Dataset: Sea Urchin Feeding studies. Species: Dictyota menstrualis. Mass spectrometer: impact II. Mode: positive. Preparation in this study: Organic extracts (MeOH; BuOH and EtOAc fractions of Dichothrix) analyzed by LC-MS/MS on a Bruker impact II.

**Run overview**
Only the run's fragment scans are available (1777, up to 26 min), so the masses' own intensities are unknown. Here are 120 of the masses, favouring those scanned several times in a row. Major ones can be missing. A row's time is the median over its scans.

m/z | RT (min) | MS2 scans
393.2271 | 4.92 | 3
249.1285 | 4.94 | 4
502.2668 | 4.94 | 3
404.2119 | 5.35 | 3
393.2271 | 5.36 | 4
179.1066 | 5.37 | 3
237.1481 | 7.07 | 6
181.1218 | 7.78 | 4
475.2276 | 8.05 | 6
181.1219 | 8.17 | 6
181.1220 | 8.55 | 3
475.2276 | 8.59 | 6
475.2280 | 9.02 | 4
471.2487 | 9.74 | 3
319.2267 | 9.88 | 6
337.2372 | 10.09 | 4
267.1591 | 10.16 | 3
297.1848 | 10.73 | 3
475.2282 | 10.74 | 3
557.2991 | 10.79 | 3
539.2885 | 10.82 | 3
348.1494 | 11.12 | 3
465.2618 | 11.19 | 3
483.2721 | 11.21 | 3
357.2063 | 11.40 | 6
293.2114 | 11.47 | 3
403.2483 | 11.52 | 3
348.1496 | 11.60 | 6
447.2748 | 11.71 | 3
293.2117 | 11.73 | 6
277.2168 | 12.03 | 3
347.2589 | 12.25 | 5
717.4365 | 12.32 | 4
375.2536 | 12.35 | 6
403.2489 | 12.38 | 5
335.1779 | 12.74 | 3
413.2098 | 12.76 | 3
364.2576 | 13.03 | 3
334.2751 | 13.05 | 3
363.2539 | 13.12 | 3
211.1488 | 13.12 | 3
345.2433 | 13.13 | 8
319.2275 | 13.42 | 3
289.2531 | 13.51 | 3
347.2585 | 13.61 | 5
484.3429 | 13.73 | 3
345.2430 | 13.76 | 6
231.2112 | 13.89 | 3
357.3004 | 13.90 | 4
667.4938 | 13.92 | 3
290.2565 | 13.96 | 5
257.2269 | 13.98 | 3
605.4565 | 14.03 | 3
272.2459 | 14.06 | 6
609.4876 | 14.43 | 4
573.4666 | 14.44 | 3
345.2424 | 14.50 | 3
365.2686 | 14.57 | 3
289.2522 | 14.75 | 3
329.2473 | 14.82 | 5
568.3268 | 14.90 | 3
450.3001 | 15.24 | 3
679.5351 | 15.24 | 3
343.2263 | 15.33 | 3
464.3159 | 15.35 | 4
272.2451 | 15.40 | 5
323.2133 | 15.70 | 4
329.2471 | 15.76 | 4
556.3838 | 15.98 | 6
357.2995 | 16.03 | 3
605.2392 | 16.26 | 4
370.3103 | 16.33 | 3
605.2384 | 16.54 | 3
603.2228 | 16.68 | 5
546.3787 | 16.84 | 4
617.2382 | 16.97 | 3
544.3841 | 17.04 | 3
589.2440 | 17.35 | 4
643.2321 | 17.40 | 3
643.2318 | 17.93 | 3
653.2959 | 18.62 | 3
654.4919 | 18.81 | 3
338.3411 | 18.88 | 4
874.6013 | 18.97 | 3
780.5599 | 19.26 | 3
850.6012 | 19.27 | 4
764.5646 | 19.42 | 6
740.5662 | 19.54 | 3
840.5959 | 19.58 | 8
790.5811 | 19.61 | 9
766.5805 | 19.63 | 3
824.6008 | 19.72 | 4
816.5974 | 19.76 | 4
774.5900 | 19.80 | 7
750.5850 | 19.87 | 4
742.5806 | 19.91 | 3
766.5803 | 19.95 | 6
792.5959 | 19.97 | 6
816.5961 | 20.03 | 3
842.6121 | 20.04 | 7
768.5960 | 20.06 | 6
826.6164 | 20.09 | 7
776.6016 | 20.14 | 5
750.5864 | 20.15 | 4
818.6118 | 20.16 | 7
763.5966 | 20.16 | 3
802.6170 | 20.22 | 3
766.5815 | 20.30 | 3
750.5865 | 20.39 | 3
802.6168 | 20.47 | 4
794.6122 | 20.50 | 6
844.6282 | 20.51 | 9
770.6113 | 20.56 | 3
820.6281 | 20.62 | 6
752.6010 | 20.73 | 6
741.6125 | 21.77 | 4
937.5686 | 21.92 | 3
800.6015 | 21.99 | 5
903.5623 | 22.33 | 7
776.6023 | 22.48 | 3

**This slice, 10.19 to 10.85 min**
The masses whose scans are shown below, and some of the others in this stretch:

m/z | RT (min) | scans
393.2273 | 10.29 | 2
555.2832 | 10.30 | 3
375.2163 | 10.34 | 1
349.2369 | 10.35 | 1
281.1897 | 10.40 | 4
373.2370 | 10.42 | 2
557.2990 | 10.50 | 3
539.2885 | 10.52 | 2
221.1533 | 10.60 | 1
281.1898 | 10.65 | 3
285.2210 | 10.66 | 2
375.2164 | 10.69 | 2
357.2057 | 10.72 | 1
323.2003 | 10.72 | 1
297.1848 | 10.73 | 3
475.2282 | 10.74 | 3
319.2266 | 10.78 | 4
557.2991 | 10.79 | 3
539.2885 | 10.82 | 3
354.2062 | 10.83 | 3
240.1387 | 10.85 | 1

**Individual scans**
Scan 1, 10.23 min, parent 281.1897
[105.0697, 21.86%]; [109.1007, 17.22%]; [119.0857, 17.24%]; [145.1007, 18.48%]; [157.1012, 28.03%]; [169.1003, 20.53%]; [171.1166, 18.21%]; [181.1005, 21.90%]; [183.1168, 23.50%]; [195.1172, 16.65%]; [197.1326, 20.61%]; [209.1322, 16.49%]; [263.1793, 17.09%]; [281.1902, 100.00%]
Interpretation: Fragments: 263.1793 C20H23+, 197.1326 C15H17+, 181.1005 C14H13+, 119.0857 C9H11+, 109.1007 C8H13+, 105.0697 C8H9+. The ion is C20H25O+. (p = 0.94)

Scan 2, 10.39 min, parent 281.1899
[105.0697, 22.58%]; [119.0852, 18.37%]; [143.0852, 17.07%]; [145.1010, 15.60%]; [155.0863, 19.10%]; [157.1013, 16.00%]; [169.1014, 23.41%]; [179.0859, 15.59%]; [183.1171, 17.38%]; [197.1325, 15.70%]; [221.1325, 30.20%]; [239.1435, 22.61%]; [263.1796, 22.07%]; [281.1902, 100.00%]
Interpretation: Assigned product ions: 239.1435 C17H19O+, 221.1325 C17H17+. The ion is C20H25O+. (p = 0.94)

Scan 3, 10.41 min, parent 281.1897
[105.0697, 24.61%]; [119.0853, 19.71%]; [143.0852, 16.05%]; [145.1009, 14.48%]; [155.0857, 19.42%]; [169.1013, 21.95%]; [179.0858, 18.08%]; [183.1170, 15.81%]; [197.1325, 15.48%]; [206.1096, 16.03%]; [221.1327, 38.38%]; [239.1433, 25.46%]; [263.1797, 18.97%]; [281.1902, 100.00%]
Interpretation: Assigned ions: 263.1797 C20H23+, 239.1433 C17H19O+, 221.1327 C17H17+, 155.0857 C12H11+, 119.0853 C9H11+, 105.0697 C8H9+. The ion is C20H25O+. (p = 0.94)

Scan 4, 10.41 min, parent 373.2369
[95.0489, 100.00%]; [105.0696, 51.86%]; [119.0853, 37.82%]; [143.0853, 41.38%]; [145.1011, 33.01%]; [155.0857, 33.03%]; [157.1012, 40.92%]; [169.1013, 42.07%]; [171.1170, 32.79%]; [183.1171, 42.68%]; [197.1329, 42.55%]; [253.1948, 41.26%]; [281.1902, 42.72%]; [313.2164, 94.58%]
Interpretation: The ion is C23H33O4+. (p = 1.00)

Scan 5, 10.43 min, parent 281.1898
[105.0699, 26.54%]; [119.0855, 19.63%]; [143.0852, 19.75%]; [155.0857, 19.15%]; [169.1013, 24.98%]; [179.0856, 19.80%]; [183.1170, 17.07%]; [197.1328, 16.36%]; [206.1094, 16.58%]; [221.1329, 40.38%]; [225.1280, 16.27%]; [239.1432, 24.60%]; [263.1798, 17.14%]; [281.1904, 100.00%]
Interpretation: The ion is C20H25O+. (p = 0.94)

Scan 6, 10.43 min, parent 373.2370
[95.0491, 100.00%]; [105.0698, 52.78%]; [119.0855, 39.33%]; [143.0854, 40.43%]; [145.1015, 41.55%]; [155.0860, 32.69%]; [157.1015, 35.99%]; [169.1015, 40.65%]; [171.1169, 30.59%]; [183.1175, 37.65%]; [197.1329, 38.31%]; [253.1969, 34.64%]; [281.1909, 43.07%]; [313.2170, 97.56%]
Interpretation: The ion is C23H33O4+. (p = 1.00)

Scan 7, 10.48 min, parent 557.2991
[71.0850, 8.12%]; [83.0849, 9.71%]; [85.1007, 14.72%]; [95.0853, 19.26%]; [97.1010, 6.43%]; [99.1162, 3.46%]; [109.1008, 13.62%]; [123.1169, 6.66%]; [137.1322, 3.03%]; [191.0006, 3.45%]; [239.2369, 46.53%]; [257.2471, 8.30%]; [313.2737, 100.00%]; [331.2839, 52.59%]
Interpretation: A weak lead: SQMG 16:0, C25H48O11S, [M+H]+. (p = 0.61)

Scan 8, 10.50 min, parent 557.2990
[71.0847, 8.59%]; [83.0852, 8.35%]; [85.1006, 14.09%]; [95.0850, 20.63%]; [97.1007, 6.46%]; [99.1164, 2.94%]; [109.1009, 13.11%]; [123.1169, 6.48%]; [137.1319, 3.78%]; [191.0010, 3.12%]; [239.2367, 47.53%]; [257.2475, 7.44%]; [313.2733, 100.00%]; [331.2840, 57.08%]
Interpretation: A weak lead: SQMG 16:0, C25H48O11S, [M+H]+. (p = 0.63)

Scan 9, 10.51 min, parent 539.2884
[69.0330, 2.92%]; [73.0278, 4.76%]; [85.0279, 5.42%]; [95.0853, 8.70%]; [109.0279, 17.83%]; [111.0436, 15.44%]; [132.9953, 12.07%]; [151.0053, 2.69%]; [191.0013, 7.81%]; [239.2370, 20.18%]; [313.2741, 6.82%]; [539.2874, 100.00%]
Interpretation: Comes out with scan 7, and the two masses fit one molecule, C25H48O11S, as [M+H]+ there and [M+H-H2O]+ here. The ion is then C25H47O10S+.

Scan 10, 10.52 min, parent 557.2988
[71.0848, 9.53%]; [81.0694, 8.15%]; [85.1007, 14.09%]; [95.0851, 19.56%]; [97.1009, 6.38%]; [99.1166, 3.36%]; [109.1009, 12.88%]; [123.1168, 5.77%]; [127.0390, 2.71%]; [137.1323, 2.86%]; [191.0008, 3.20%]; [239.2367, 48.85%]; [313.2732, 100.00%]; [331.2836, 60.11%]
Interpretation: C25H49O11S+; most likely C25H48O11S as [M+H]+. No structure assigned. (p = 0.95) Class: Glycerolipids.

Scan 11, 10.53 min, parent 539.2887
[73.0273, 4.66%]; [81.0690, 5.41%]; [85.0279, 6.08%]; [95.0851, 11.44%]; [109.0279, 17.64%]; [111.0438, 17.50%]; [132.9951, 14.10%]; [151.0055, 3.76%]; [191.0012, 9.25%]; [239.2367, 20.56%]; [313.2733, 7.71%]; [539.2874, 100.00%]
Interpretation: Appears at about the same time as scan 7, and together they fit one molecule, C25H48O11S, as [M+H]+ there and [M+H-H2O]+ here. The ion is then C25H47O10S+.

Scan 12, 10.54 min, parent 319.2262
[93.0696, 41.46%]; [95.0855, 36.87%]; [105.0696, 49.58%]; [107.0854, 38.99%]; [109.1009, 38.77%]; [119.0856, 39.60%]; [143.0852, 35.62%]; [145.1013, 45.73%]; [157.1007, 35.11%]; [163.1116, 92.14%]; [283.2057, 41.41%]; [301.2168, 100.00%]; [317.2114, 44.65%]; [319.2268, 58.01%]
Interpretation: Assigned product ions: 301.2168 C20H29O2+, 283.2057 C20H27O+, 163.1116 C11H15O+, 119.0856 C9H11+, 105.0696 C8H9+, 93.0696 C7H9+. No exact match. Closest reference: pregnenolone, CC(=O)C1CCC2C3CC=C4CC(O)CCC4(C)C3CCC12C ([M+H]+ 317.2475), shifted by +1.9793 (+O -CH2). Ion C20H31O3+, neutral C20H30O3. The scaffold is a hypothesis.

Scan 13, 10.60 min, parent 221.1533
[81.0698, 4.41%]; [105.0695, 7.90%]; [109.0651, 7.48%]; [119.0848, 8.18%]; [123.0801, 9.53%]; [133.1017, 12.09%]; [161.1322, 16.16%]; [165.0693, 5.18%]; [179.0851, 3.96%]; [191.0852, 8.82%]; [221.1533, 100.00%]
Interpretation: The ion is C14H21O2+. (p = 0.99).
Chance of each structure for C14H22O3 [M+H-H2O]+: 0.26 CC(=O)OCC12COCC(C(C)=CC1C)C2C; 0.74 other

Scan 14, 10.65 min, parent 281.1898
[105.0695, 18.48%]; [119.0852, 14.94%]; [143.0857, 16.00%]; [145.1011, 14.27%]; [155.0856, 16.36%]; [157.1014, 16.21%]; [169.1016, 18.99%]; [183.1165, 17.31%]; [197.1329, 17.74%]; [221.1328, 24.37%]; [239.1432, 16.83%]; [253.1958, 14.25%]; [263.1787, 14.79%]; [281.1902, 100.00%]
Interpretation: Fragments: 239.1432 C17H19O+, 221.1328 C17H17+, 197.1329 C15H17+, 155.0856 C12H11+, 143.0857 C11H11+, 105.0695 C8H9+. The ion is C20H25O+. (p = 0.94)

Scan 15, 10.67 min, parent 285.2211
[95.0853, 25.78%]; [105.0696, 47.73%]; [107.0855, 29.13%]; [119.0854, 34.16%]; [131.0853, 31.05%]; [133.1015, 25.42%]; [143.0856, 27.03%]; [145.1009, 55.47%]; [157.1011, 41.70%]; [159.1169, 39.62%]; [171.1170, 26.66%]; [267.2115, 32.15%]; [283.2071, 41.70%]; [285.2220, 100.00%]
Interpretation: Peaks explained: 119.0854 C9H11+, 105.0696 C8H9+. The ion is C20H29O+. (p = 1.00)

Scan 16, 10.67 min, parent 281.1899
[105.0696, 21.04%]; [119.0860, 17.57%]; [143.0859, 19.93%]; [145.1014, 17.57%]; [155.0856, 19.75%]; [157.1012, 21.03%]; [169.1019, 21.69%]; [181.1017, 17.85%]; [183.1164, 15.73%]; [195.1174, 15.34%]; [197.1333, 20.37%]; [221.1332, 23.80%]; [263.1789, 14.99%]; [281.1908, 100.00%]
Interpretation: Precursor loses H2O to 263.1789. The ion is C20H25O+. (p = 0.94)

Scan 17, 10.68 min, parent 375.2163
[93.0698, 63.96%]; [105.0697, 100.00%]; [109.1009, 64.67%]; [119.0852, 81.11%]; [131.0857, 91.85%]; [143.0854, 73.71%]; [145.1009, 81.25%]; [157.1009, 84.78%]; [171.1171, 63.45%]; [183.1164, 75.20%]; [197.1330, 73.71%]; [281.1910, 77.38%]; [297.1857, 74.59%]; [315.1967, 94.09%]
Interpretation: The ion is C22H31O5+. (p = 1.00)

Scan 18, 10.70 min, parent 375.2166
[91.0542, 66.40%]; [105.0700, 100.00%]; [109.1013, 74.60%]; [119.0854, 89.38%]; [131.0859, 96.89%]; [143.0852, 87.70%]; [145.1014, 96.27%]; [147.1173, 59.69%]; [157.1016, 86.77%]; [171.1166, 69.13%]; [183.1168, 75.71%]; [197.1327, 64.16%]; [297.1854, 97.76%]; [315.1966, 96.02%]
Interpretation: Fragment formulas: 297.1854 C20H25O2+, 105.0700 C8H9+. The ion is C22H31O5+. (p = 1.00)

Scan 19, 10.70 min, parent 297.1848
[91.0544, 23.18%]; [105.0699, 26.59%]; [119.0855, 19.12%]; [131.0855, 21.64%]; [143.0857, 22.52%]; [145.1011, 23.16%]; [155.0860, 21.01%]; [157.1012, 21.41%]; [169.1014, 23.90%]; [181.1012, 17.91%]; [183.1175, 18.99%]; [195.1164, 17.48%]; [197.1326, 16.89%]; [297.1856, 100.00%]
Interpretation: The ion is C20H25O2+. (p = 1.00)

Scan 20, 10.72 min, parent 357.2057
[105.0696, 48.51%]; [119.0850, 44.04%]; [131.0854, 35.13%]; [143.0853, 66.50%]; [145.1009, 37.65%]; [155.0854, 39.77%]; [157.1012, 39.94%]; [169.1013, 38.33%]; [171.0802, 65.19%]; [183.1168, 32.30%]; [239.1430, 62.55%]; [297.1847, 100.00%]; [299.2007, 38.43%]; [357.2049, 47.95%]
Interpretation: The ion is C22H29O4+. (p = 0.99)

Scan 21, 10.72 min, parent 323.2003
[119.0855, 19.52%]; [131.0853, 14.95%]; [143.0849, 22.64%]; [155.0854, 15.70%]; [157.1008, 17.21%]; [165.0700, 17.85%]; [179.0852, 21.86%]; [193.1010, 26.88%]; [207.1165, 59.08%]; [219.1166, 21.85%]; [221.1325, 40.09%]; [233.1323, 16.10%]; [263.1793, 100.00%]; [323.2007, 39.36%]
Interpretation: The ion is C22H27O2+. (p = 1.00)

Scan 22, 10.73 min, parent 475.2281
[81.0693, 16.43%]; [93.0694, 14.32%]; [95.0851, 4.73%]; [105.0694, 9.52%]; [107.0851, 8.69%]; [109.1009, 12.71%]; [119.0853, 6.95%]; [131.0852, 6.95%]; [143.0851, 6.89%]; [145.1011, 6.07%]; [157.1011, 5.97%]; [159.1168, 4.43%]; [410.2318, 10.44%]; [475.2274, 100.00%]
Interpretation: Fragments with one fitting formula: 109.1009 C8H13+, 107.0851 C8H11+, 105.0694 C8H9+, 93.0694 C7H9+, 81.0693 C6H9+. Ranked ion formulas (unconfirmed): C21H35N2O10+, score 0.67; C33H31O3+, score 0.09. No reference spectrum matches.

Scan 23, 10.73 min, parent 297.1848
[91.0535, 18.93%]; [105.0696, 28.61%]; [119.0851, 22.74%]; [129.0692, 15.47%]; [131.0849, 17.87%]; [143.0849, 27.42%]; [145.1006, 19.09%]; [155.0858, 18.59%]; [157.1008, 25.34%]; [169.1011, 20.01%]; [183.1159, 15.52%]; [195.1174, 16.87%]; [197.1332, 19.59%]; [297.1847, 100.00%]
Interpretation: Fragments: 143.0849 C11H11+, 119.0851 C9H11+, 105.0696 C8H9+, 91.0535 C7H7+. The ion is C20H25O2+. (p = 1.00)

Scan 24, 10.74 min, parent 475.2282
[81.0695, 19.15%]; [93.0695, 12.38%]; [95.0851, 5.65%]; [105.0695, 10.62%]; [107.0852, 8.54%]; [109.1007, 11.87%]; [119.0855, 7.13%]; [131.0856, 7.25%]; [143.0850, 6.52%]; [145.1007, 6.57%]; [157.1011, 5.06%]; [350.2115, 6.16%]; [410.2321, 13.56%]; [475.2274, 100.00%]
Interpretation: Fragments with one fitting formula: 109.1007 C8H13+, 107.0852 C8H11+, 105.0695 C8H9+, 93.0695 C7H9+, 81.0695 C6H9+. No confident formula. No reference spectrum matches.

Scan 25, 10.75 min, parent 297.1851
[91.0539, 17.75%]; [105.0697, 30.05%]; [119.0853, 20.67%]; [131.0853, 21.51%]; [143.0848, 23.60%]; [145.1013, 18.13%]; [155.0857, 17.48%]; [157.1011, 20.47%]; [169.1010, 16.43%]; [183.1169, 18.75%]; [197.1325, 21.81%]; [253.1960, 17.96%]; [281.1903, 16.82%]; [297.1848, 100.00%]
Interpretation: Assigned product ions: 197.1325 C15H17+, 155.0857 C12H11+, 143.0848 C11H11+, 119.0853 C9H11+, 105.0697 C8H9+, 91.0539 C7H7+. The ion is C20H25O2+. (p = 1.00)

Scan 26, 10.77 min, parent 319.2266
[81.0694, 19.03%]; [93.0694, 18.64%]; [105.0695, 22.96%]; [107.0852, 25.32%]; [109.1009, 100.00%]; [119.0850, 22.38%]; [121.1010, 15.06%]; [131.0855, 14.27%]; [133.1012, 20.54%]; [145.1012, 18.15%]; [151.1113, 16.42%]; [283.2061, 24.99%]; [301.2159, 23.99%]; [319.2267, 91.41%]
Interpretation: The ion is C20H31O3+. (p = 0.99)

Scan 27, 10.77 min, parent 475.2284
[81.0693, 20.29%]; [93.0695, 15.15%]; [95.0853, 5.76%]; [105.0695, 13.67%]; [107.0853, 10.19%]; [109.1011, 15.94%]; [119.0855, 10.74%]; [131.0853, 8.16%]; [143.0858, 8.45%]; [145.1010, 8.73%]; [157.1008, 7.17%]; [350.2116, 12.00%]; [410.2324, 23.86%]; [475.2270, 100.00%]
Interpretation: Fragments with one fitting formula: 119.0855 C9H11+, 109.1011 C8H13+, 105.0695 C8H9+, 93.0695 C7H9+, 81.0693 C6H9+. No confident formula. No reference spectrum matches.

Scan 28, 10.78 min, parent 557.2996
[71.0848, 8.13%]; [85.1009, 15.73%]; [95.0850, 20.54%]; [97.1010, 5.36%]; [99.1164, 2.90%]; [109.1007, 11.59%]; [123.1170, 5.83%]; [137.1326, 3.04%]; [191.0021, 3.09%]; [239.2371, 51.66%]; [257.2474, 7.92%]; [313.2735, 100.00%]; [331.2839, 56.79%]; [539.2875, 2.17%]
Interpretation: Assigned ions: 331.2839 C19H39O4+, 313.2735 C19H37O3+, 239.2371 C16H31O+, 95.0850 C7H11+. A weak lead: SQMG 16:0, C25H48O11S, [M+H]+. (p = 0.63)

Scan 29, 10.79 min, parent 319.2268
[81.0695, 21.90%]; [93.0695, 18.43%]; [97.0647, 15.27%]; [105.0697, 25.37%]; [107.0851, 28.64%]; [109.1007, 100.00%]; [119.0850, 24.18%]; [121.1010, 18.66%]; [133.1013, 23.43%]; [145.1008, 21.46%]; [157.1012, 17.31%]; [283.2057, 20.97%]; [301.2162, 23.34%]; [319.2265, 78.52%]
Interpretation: The ion is C20H31O3+. (p = 1.00)

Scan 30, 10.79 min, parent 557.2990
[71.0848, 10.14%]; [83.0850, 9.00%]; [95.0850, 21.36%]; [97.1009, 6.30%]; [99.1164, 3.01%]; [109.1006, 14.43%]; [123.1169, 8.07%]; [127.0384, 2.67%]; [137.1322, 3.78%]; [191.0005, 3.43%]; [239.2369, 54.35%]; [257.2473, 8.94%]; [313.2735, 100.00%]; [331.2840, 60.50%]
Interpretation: Fragments: 331.2840 C19H39O4+, 313.2735 C19H37O3+, 239.2369 C16H31O+, 95.0850 C7H11+. A weak lead: SQMG 16:0, C25H48O11S, [M+H]+. (p = 0.61)

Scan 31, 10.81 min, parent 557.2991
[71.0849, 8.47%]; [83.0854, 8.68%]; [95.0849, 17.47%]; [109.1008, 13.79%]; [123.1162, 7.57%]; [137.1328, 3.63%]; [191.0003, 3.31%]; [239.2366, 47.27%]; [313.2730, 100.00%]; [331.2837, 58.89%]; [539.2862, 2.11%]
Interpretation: A weak lead: SQMG 16:0, C25H48O11S, [M+H]+. (p = 0.61)

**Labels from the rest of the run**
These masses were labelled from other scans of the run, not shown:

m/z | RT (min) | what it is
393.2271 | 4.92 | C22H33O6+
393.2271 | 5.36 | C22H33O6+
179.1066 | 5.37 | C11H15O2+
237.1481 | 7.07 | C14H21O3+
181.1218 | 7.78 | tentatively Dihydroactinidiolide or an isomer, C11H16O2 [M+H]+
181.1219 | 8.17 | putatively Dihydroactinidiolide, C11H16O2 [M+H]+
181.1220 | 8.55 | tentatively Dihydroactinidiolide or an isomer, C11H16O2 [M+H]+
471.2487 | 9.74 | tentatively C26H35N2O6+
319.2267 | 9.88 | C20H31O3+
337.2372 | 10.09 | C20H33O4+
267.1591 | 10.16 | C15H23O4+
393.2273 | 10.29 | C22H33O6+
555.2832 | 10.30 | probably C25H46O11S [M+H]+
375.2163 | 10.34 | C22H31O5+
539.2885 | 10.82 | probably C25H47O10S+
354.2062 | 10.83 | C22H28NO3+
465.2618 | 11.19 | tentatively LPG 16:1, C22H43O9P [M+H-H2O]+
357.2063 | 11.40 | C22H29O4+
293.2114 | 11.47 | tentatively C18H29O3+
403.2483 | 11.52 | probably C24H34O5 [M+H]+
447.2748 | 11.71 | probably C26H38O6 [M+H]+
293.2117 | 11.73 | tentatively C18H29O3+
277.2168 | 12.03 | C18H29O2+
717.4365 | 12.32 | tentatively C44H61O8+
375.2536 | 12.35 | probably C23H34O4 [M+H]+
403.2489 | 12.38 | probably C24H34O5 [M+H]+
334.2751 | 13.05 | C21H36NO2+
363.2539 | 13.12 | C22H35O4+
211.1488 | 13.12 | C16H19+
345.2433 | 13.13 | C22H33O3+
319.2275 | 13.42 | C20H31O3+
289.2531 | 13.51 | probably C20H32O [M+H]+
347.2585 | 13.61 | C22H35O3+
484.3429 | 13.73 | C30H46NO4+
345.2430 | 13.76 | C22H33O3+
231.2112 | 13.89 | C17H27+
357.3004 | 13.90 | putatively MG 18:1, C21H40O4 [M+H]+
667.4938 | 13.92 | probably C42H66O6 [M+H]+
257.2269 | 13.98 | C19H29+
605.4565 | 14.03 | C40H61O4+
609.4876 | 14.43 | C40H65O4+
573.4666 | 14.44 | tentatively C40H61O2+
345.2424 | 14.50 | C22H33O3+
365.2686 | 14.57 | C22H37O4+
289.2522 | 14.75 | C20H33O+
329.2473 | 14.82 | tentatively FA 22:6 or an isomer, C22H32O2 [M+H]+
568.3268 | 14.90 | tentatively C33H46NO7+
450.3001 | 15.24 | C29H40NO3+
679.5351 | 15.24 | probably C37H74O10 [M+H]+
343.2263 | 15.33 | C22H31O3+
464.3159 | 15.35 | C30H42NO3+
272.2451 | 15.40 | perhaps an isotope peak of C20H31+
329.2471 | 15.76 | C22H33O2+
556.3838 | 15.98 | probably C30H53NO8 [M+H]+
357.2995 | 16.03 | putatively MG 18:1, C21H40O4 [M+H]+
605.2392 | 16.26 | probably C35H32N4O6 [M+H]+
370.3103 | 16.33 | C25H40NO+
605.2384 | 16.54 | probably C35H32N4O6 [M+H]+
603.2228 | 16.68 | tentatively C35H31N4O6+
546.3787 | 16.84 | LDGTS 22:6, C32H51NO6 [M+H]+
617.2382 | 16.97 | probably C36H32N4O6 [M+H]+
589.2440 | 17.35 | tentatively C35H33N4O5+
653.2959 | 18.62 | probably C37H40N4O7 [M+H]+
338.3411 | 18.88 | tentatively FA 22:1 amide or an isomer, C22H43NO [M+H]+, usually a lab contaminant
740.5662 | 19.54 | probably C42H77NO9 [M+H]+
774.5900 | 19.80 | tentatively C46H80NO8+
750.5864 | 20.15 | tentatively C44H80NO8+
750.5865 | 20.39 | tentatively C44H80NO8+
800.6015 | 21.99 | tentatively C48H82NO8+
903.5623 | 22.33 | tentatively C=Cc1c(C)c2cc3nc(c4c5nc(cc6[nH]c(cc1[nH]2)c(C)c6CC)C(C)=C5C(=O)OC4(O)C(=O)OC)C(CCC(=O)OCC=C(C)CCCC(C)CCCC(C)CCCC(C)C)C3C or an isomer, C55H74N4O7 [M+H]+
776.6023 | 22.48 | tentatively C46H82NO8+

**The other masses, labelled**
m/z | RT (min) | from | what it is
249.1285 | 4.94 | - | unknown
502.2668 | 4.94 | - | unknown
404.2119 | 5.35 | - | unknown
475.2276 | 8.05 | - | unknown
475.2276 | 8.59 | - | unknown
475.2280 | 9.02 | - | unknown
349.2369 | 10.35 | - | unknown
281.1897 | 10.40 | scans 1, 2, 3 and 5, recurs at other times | C20H25O+ (perhaps background, or a peak's tail)
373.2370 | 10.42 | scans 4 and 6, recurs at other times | C23H33O4+ (perhaps background, or a peak's tail)
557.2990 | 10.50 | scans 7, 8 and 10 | tentatively SQMG 16:0, C25H48O11S [M+H]+
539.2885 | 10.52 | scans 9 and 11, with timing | probably [M+H-H2O]+ of the molecule that gives 557.2990 (tentatively SQMG 16:0)
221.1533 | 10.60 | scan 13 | C14H21O2+
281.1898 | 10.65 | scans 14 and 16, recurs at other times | C20H25O+ (perhaps background, or a peak's tail)
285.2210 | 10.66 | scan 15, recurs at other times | C20H29O+ (perhaps background, or a peak's tail)
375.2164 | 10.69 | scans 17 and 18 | C22H31O5+
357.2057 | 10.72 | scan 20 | C22H29O4+
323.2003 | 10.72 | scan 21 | C22H27O2+
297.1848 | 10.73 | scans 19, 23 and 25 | C20H25O2+
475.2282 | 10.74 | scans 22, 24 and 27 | unknown
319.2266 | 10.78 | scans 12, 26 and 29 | probably C20H30O3 [M+H]+
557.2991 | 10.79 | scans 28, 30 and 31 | tentatively SQMG 16:0, C25H48O11S [M+H]+
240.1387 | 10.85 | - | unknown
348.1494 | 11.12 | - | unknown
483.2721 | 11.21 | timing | probably [M+H]+ of the molecule that gives 465.2618 (tentatively LPG 16:1)
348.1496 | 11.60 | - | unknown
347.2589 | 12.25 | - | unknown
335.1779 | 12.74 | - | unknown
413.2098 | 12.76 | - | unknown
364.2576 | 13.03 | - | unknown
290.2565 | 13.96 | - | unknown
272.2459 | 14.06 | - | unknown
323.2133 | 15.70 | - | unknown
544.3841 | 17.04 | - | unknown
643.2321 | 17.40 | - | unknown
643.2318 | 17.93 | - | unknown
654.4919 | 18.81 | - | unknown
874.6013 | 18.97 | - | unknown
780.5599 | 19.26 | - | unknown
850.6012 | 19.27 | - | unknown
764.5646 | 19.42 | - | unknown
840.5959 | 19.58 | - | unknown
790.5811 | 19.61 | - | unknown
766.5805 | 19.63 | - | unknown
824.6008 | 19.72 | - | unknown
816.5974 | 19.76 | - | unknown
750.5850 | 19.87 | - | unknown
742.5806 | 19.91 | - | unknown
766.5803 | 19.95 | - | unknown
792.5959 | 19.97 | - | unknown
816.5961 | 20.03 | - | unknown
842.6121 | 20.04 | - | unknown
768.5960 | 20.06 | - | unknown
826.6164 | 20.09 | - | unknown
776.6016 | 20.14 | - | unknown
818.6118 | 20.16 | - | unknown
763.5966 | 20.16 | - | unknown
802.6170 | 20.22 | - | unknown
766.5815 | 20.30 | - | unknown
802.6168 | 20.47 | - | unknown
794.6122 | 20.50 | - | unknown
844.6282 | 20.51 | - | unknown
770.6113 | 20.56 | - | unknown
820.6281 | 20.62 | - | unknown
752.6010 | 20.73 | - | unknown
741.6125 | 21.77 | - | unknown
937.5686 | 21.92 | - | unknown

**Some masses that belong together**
- At 10.50 min, 2 masses probably come from one molecule, tentatively SQMG 16:0 (C25H48O11S): 557.2990 [M+H]+ and 539.2885 [M+H-H2O]+.
- At 11.19 min, 2 masses probably come from one molecule, tentatively LPG 16:1 (C22H43O9P): 465.2618 [M+H-H2O]+ and 483.2721 [M+H]+.